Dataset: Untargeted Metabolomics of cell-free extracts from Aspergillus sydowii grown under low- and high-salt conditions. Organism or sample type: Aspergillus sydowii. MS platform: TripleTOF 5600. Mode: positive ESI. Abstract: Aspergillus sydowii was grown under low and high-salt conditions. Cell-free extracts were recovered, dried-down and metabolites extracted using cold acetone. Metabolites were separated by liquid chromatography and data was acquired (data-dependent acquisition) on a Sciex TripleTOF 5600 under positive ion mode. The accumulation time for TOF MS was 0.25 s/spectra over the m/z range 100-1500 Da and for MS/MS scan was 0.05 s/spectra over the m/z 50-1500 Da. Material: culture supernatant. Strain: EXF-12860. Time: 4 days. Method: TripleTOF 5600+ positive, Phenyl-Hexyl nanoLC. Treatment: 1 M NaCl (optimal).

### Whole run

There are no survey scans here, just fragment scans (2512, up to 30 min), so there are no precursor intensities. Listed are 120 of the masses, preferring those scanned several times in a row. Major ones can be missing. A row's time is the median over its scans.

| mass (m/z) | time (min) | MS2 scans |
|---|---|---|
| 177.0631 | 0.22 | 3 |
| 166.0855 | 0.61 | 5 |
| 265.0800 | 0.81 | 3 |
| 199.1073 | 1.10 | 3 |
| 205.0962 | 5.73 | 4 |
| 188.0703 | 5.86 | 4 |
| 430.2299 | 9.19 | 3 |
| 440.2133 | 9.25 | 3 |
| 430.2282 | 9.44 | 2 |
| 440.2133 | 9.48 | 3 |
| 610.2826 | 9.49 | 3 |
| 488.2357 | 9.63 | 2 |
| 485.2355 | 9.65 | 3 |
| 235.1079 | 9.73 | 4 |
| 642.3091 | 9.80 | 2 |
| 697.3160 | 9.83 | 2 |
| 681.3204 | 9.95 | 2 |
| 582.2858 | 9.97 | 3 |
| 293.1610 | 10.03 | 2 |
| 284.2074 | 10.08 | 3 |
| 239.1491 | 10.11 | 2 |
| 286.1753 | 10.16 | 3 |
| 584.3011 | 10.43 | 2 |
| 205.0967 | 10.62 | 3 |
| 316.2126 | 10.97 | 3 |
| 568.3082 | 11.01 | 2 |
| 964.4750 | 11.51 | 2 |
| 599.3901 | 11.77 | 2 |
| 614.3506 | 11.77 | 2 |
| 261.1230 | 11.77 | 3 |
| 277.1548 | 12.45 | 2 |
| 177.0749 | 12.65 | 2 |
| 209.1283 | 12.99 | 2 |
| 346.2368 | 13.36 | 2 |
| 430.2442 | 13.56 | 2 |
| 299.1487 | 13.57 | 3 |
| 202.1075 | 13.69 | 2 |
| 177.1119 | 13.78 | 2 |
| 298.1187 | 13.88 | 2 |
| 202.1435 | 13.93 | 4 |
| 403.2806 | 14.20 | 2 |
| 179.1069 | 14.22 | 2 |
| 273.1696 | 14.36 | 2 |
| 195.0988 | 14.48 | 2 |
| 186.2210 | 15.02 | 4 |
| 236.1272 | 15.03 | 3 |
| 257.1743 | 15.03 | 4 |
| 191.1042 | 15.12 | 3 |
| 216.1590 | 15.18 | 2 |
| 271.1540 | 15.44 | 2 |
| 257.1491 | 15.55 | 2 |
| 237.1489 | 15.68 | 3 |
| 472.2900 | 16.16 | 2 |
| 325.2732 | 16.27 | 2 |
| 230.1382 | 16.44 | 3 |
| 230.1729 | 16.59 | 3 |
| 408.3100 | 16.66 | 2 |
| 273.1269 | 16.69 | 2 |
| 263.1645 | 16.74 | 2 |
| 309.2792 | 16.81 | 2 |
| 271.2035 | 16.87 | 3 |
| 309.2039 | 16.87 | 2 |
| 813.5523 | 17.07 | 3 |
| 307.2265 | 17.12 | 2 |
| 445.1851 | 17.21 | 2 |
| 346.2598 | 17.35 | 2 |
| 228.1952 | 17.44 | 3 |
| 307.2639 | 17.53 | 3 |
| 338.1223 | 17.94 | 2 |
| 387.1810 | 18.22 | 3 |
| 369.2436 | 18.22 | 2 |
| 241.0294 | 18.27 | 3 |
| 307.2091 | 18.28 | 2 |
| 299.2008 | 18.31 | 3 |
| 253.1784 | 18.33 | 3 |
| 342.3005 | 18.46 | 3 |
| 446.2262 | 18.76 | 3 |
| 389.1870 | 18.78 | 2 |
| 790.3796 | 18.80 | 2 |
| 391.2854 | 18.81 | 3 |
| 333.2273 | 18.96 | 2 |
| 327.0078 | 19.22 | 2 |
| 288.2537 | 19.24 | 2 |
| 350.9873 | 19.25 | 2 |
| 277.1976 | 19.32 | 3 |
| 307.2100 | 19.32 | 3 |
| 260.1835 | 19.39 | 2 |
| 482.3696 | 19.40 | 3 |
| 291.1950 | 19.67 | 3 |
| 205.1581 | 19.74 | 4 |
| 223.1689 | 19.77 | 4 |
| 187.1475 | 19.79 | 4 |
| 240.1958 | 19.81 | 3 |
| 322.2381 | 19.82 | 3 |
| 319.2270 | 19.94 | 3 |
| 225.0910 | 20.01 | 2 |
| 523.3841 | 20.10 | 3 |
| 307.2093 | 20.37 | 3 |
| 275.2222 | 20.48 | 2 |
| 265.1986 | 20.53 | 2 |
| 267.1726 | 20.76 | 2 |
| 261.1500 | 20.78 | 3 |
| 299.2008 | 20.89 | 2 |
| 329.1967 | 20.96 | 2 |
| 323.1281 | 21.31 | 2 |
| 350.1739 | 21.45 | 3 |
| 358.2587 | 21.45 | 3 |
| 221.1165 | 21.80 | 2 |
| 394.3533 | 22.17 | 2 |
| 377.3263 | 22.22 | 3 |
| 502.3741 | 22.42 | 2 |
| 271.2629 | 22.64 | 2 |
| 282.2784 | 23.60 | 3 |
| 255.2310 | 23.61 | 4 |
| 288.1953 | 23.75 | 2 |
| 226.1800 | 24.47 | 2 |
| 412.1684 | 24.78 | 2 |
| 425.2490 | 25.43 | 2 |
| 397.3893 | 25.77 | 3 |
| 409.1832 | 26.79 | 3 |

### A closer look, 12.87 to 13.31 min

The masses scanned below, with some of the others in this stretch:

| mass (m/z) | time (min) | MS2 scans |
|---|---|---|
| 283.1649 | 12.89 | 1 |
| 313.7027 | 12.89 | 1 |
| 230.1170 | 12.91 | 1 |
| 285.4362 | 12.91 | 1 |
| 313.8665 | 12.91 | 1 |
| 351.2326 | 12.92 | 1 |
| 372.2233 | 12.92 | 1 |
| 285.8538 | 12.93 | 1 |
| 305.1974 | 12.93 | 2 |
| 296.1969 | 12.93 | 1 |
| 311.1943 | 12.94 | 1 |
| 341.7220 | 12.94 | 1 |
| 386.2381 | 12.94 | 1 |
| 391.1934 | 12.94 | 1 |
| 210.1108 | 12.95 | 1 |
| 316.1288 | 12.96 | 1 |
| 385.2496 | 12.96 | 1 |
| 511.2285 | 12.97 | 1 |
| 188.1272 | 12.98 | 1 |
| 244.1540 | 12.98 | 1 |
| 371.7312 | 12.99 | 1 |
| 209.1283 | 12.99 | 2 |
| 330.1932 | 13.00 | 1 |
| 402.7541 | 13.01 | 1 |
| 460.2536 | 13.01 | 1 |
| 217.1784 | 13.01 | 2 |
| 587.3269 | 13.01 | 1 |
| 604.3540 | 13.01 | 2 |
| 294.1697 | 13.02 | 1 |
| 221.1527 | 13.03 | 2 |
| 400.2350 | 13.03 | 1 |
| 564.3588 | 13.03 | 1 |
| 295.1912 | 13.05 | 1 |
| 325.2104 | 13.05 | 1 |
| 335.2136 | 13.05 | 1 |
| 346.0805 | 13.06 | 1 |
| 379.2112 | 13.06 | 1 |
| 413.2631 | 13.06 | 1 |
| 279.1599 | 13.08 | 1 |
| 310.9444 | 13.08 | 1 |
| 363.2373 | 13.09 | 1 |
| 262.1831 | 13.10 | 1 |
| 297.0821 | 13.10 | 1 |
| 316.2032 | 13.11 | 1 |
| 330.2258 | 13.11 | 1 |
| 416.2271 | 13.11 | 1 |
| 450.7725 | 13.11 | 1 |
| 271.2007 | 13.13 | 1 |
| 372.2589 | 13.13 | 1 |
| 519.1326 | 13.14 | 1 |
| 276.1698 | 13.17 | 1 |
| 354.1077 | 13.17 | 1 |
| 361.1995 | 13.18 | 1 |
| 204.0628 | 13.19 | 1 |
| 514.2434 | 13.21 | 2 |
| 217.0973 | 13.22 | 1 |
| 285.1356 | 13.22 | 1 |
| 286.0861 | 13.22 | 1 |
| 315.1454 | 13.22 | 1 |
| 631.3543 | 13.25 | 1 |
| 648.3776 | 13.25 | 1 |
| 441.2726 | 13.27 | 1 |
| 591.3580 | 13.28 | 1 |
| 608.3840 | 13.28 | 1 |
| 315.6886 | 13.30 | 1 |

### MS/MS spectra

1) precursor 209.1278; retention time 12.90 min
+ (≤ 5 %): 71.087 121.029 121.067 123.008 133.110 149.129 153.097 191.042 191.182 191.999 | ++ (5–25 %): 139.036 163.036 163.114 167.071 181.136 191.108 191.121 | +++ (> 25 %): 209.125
By mass alone: 71.087 C5H11+.

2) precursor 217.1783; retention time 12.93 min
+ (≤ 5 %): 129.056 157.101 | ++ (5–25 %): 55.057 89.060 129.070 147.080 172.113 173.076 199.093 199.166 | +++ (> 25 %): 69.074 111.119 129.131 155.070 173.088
Best ion formula, uncertain: C12H25O3+. This ion alone may not settle the call. Some main peaks are unassigned, so the spectrum may be mixed.

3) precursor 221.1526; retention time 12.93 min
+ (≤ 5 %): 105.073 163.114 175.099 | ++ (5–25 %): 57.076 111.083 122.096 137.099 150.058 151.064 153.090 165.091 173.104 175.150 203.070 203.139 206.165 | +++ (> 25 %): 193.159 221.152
Best ion formula, uncertain: C14H21O2+.

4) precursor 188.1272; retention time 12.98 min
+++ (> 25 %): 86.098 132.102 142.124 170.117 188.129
Likely formula C9H17NO3 ([M+H]+, ion C9H18NO3+). Likely class: Carboxylic acids and derivatives.
Peak assignments:
- m/z 86.098 C5H12N+
- m/z 132.102 C6H14NO2+ loss of C3H4O
- m/z 142.124 C8H16NO+ loss of CH2O2
- m/z 170.117 C9H16NO2+ loss of H2O
- m/z 188.129 precursor

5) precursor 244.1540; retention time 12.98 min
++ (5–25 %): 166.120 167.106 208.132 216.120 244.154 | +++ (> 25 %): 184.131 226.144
The ion is C12H22NO4+.
Peak assignments:
- m/z 167.106 C10H15O2+ loss of C2H7NO2
- m/z 208.132 C12H18NO2+ loss of 2 H2O
- m/z 226.144 C12H20NO3+ loss of H2O
- m/z 244.154 precursor

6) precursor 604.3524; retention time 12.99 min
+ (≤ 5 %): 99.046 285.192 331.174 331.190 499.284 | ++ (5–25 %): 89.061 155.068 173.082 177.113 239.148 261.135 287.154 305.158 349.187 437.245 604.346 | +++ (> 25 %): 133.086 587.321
Likely formula C26H50O14 ([M+NH4]+, ion C26H54NO14+).

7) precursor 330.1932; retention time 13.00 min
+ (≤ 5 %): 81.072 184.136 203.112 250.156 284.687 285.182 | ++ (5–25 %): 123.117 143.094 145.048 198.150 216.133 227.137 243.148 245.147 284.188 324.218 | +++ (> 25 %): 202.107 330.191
Neutral losses: CH2O2 to 284.188, C5H8O4 to 198.150, C6H10O4 to 184.136.

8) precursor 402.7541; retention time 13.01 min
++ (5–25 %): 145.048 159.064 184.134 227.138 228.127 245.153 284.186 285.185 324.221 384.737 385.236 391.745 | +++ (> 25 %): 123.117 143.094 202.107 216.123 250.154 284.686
By mass alone: 123.117 C9H15+.

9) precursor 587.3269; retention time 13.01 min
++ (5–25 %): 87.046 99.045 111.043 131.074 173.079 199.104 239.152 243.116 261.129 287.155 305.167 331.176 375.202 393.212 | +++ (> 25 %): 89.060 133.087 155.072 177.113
Appears at about the same time as scan 6, and the two masses fit one molecule, C26H50O14, as [M+NH4]+ there and [M+H]+ here. That would make the ion C26H51O14+.
Peak assignments:
- m/z 89.060 C4H9O2+
- m/z 99.045 C5H7O2+
- m/z 111.043 C6H7O2+
- m/z 133.087 C6H13O3+
- m/z 155.072 C8H11O3+
- m/z 177.113 C8H17O4+
- m/z 243.116 C19H15+
- m/z 261.129 C19H17O+
- m/z 393.212 C18H33O9+

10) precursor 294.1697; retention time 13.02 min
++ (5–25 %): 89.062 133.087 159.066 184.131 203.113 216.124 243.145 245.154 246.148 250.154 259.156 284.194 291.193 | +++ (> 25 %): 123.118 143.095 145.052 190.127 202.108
Neutral losses: C6H6 to 216.124. Tentative formulas, best first: C16H24NO4+, score 0.63. If C16H24NO4+: assigned product ions: 246.148 C15H20NO2+, 216.124 C10H18NO4+, 202.108 C9H16NO4+, 159.066 C7H11O4+, 123.118 C9H15+.

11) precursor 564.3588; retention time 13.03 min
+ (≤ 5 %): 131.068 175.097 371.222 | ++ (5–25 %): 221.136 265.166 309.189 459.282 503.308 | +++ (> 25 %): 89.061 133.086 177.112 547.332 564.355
C24H50O13, [M+NH4]+: dodecaethylene glycol or an isomer (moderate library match). OCCOCCOCCOCCOCCOCCOCCOCCOCCOCCOCCOCCO. Compound class: Organic oxygen compounds / Organooxygen compounds.
Peak assignments:
- m/z 89.061 C4H9O2+
- m/z 133.086 C6H13O3+
- m/z 175.097 C8H15O4+
- m/z 177.112 C8H17O4+
- m/z 265.166 C12H25O6+
- m/z 309.189 C14H29O7+
- m/z 547.332 C24H51O13+ loss of NH3
- m/z 564.355 precursor

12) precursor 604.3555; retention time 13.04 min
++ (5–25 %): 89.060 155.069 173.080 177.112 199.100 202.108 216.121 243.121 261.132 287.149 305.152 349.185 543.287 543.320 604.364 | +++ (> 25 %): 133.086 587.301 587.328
Likely formula C26H50O14 ([M+NH4]+, ion C26H54NO14+). This scan alone may not settle the call.
Peak assignments:
- m/z 89.060 C4H9O2+
- m/z 133.086 C6H13O3+
- m/z 155.069 C8H11O3+
- m/z 173.080 C8H13O4+
- m/z 177.112 C8H17O4+
- m/z 202.108 C9H16NO4+
- m/z 216.121 C10H18NO4+
- m/z 243.121 C12H19O5+
- m/z 261.132 C12H21O6+
- m/z 287.149 C14H23O6+
- m/z 305.152 C21H21O2+
- m/z 587.328 C26H51O14+ loss of NH3

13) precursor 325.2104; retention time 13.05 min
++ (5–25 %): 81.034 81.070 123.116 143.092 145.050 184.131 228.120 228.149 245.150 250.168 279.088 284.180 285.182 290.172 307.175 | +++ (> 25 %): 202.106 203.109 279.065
Neutral losses: H2O + NH3 to 290.172. By mass alone: 81.070 C6H9+.

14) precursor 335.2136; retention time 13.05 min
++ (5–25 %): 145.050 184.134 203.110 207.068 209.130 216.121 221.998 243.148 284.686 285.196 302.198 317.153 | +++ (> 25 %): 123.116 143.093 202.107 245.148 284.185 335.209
Unassigned.

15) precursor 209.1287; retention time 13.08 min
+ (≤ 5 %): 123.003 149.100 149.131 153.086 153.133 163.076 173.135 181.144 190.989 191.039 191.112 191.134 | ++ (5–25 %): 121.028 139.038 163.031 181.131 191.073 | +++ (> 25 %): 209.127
Best ion formula, uncertain: C11H17N2O2+. The call may need more than this one scan.

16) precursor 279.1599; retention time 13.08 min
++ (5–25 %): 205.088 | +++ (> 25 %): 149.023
Likely formula C16H22O4 ([M+H]+, ion C16H23O4+). Likely class: Benzene and substituted derivatives.
Peak assignments:
- m/z 149.023 C8H5O3+
- m/z 205.088 C12H13O3+ loss of C4H10O

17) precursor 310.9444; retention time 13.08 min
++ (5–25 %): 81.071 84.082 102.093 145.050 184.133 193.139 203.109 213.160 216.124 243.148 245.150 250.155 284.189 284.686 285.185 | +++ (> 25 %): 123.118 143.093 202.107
By mass alone: 102.093 C5H12NO+, 84.082 C5H10N+, 81.071 C6H9+.

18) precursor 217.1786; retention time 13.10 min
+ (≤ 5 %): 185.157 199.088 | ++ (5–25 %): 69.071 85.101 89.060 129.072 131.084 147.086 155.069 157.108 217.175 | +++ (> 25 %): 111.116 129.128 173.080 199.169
Likely formula C12H24O3 ([M+H]+, ion C12H25O3+).
Structure candidates for C12H24O3 [M+H]+, most likely first:
- CC(C)C(=O)OCC(C)(C)C(O)C(C)C: 20%
- 3-hydroxy-2,4,4-trimethylpentyl 2-methylpropanoate, CC(C)C(=O)OCC(C)C(O)C(C)(C)C: 3%
- Propanoic acid, 2-methyl-, 2-ethyl-3-hydroxyhexyl ester, CCCC(O)C(CC)COC(=O)C(C)C: 3%
- other: 74%
Peak assignments:
- m/z 69.071 C5H9+
- m/z 85.101 C6H13+
- m/z 111.116 C8H15+
- m/z 129.128 C8H17O+ loss of C4H8O2
- m/z 199.169 C12H23O2+ loss of H2O

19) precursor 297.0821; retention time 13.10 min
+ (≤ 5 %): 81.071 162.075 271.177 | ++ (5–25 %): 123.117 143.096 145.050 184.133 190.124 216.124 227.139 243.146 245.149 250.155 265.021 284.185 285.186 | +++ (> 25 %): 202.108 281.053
Reads as magnesium adduct ion (MgC12H17O7+).

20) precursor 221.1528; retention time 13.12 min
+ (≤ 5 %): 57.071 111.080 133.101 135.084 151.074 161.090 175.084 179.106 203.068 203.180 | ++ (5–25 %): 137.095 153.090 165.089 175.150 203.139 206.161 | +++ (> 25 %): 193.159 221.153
Likely formula C14H20O2 ([M+H]+, ion C14H21O2+).
Structure candidates for C14H20O2 [M+H]+, most likely first:
- 2,6-Di-tert-butyl-1,4-benzoquinone, CC(C)(C)C1=CC(=O)C=C(C(C)(C)C)C1=O: 16%
- 3,5-Di-tert-butyl-o-benzoquinone, CC(C)(C)C1=CC(=O)C(=O)C(C(C)(C)C)=C1: 11%
- CC(C)(C)C1=CC(=O)C(C(C)(C)C)=CC1=O: 5%
- other: 68%
Peak assignments:
- m/z 57.071 C4H9+
- m/z 111.080 C7H11O+
- m/z 133.101 C10H13+ loss of C4H8O2
- m/z 137.095 C9H13O+ loss of C5H8O
- m/z 151.074 C9H11O2+ loss of C5H10
- m/z 153.090 C9H13O2+ loss of C5H8
- m/z 175.150 C13H19+ loss of CH2O2
- m/z 179.106 C11H15O2+ loss of C3H6
- m/z 193.159 C13H21O+ loss of CO
- m/z 221.153 precursor

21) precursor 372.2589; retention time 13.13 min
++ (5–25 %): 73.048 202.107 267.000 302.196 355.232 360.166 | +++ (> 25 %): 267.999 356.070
Best ion formula, uncertain: C16H38NO8+. This ion alone may not settle the call. Some main peaks are unassigned, so the spectrum may be mixed.

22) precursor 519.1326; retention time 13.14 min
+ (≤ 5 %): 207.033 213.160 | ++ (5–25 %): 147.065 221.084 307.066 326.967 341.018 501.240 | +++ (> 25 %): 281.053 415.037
Reads as siloxane background ion.

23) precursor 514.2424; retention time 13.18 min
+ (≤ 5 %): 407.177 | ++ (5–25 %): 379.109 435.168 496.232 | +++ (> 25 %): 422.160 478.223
Neutral losses: H2O to 496.232, 2 H2O to 478.223.

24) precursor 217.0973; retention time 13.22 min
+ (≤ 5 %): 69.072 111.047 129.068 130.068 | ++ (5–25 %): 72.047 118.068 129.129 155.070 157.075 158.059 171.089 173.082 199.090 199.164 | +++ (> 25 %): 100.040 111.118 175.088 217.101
Neutral losses: C2H2O to 175.088, C2H4O2 to 157.075. By mass alone: 100.040 C4H6NO2+.

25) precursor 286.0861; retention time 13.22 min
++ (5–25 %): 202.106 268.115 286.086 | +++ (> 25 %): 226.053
Tentative formulas, best first: C11H16N3O4S+, score 0.14.

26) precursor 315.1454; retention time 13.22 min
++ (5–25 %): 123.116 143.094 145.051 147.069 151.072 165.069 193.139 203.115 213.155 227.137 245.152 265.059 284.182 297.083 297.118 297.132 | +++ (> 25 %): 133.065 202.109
Tentative formulas, best first: C16H19N4O3+, score 0.45.

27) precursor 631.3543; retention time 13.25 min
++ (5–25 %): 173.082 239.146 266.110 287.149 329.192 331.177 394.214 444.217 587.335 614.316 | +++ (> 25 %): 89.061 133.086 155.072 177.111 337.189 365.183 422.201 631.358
Best ion formula, uncertain: C28H55O15+. This scan alone may not settle the call.
Peak assignments:
- m/z 89.061 C4H9O2+
- m/z 133.086 C6H13O3+
- m/z 155.072 C8H11O3+
- m/z 173.082 C8H13O4+
- m/z 177.111 C8H17O4+
- m/z 287.149 C14H23O6+
- m/z 329.192 C24H25O+
- m/z 331.177 C16H27O7+
- m/z 337.189 C15H29O8+
- m/z 365.183 C16H29O9+
- m/z 631.358 precursor

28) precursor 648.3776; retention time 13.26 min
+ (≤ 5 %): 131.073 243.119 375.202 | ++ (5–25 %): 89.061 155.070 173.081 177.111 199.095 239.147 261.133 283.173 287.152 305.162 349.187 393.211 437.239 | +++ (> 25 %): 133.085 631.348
Likely formula C28H54O15 ([M+NH4]+, ion C28H58NO15+).

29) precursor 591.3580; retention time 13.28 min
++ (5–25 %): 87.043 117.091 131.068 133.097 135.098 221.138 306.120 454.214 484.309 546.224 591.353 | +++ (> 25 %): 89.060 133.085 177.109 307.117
Likely HO-PEG13-OH, OCCOCCOCCOCCOCCOCCOCCOCCOCCOCCOCCOCCOCCO (C26H54O14, [M+H]+). Likely class: Organooxygen compounds.
Structure candidates for C26H54O14 [M+H]+, most likely first:
- HO-PEG13-OH, OCCOCCOCCOCCOCCOCCOCCOCCOCCOCCOCCOCCOCCO: 88%
- other: 12%
Peak assignments:
- m/z 87.043 C4H7O2+
- m/z 89.060 C4H9O2+ from *CCOCCO
- m/z 117.091 C6H13O2+
- m/z 133.085 C6H13O3+ from *CCOCCOCCO
- m/z 221.138 C10H21O5+ from *CCOCCOCCOCCOCCO
- m/z 307.117 C16H19O6+
- m/z 591.353 precursor

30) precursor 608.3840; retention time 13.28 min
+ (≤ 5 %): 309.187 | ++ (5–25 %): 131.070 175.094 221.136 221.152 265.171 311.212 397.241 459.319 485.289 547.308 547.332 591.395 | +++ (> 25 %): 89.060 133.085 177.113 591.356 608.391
Elutes with scan 29, and the two masses fit one molecule, C26H54O14, as [M+H]+ there and [M+NH4]+ here. Likely HO-PEG13-OH, OCCOCCOCCOCCOCCOCCOCCOCCOCCOCCOCCOCCOCCO (C26H54O14, [M+NH4]+). Likely class: Organooxygen compounds.
Structure candidates for C26H54O14 [M+NH4]+, most likely first:
- HO-PEG13-OH, OCCOCCOCCOCCOCCOCCOCCOCCOCCOCCOCCOCCOCCO: 83%
- other: 17%
Peak assignments:
- m/z 89.060 C4H9O2+ from *CCOCCO
- m/z 131.070 C6H11O3+
- m/z 133.085 C6H13O3+ from *CCOCCOCCO
- m/z 177.113 C8H17O4+ from *CCOCCOCCOCCO
- m/z 221.136 C10H21O5+ from *CCOCCOCCOCCOCCO
- m/z 221.152 C14H21O2+
- m/z 309.187 C21H25O2+
- m/z 547.332 C24H51O13+ from *OCCOCCOCCOCCOCCOCCOCCOCCOCCOCCOCCOCCO
- m/z 591.356 C26H55O14+ loss of NH3
- m/z 608.391 precursor

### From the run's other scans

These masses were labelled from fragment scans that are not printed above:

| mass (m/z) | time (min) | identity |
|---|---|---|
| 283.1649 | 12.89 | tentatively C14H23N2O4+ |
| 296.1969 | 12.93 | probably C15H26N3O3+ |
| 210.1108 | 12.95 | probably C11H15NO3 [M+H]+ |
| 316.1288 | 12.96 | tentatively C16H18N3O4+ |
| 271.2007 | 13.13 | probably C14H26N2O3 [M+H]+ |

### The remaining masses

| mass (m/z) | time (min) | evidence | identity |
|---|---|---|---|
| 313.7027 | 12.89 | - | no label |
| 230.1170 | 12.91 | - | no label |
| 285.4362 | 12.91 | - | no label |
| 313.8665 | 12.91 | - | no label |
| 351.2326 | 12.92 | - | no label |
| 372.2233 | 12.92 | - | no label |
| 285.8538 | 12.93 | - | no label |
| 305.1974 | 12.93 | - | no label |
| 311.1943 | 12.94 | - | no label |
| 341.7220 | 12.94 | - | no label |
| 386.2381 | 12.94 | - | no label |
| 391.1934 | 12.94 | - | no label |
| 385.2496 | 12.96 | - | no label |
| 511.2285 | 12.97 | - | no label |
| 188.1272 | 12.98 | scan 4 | probably C9H17NO3 [M+H]+ |
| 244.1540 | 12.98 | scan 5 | C12H22NO4+ |
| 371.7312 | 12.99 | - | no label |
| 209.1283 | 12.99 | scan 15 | tentatively C11H17N2O2+ |
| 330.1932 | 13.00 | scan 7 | no label |
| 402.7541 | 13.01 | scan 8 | no label |
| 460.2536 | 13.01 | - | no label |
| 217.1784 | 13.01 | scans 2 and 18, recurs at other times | probably C12H24O3 [M+H]+ (perhaps background, or a peak's tail) |
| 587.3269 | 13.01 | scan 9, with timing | probably [M+H]+ of the molecule that gives 604.3540 (C26H50O14) |
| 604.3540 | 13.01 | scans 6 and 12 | probably C26H50O14 [M+NH4]+ |
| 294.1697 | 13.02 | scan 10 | no label |
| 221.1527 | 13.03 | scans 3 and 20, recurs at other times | probably C14H20O2 [M+H]+ (perhaps background, or a peak's tail) |
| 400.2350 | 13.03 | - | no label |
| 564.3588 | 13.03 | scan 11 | tentatively dodecaethylene glycol or an isomer, C24H50O13 [M+NH4]+, usually a lab contaminant |
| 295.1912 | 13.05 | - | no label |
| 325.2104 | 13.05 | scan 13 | no label |
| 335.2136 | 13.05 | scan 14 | no label |
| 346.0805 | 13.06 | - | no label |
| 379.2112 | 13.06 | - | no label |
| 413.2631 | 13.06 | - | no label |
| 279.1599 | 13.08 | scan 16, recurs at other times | probably C16H22O4 [M+H]+ (perhaps background, or a peak's tail) |
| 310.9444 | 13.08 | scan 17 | no label |
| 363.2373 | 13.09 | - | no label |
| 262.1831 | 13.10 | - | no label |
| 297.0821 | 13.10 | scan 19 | probably a magnesium adduct ion |
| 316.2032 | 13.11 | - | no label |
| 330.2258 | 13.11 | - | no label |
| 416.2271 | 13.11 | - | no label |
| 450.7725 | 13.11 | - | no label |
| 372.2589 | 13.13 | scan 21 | tentatively C16H38NO8+ (the spectrum may be mixed) |
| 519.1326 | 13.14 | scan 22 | probably a siloxane background ion |
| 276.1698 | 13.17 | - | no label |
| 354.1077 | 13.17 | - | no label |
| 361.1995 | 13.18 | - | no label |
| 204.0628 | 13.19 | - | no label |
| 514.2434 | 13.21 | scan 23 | no label |
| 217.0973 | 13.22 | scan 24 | no label |
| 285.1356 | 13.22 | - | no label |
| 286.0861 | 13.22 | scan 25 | no label |
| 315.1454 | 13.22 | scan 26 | no label |
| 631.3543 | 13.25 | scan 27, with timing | probably [M+H]+ of the molecule that gives 648.3776 (C28H54O15) |
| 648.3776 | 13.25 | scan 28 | probably C28H54O15 [M+NH4]+ |
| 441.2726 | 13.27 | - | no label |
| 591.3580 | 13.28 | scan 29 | likely HO-PEG13-OH, C26H54O14 [M+H]+, usually a lab contaminant |
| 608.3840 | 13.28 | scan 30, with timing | probably [M+NH4]+ of the molecule that gives 591.3580 (likely HO-PEG13-OH), usually a lab contaminant |
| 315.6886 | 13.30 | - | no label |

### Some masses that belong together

- At 13.01 min, 2 masses probably come from one molecule, C26H50O14: 604.3540 [M+NH4]+ and 587.3269 [M+H]+.
- At 13.25 min, 2 masses probably come from one molecule, C28H54O15: 648.3776 [M+NH4]+ and 631.3543 [M+H]+.
- At 13.28 min, 2 masses probably come from one molecule, likely HO-PEG13-OH (C26H54O14), usually a lab contaminant: 591.3580 [M+H]+ and 608.3840 [M+NH4]+.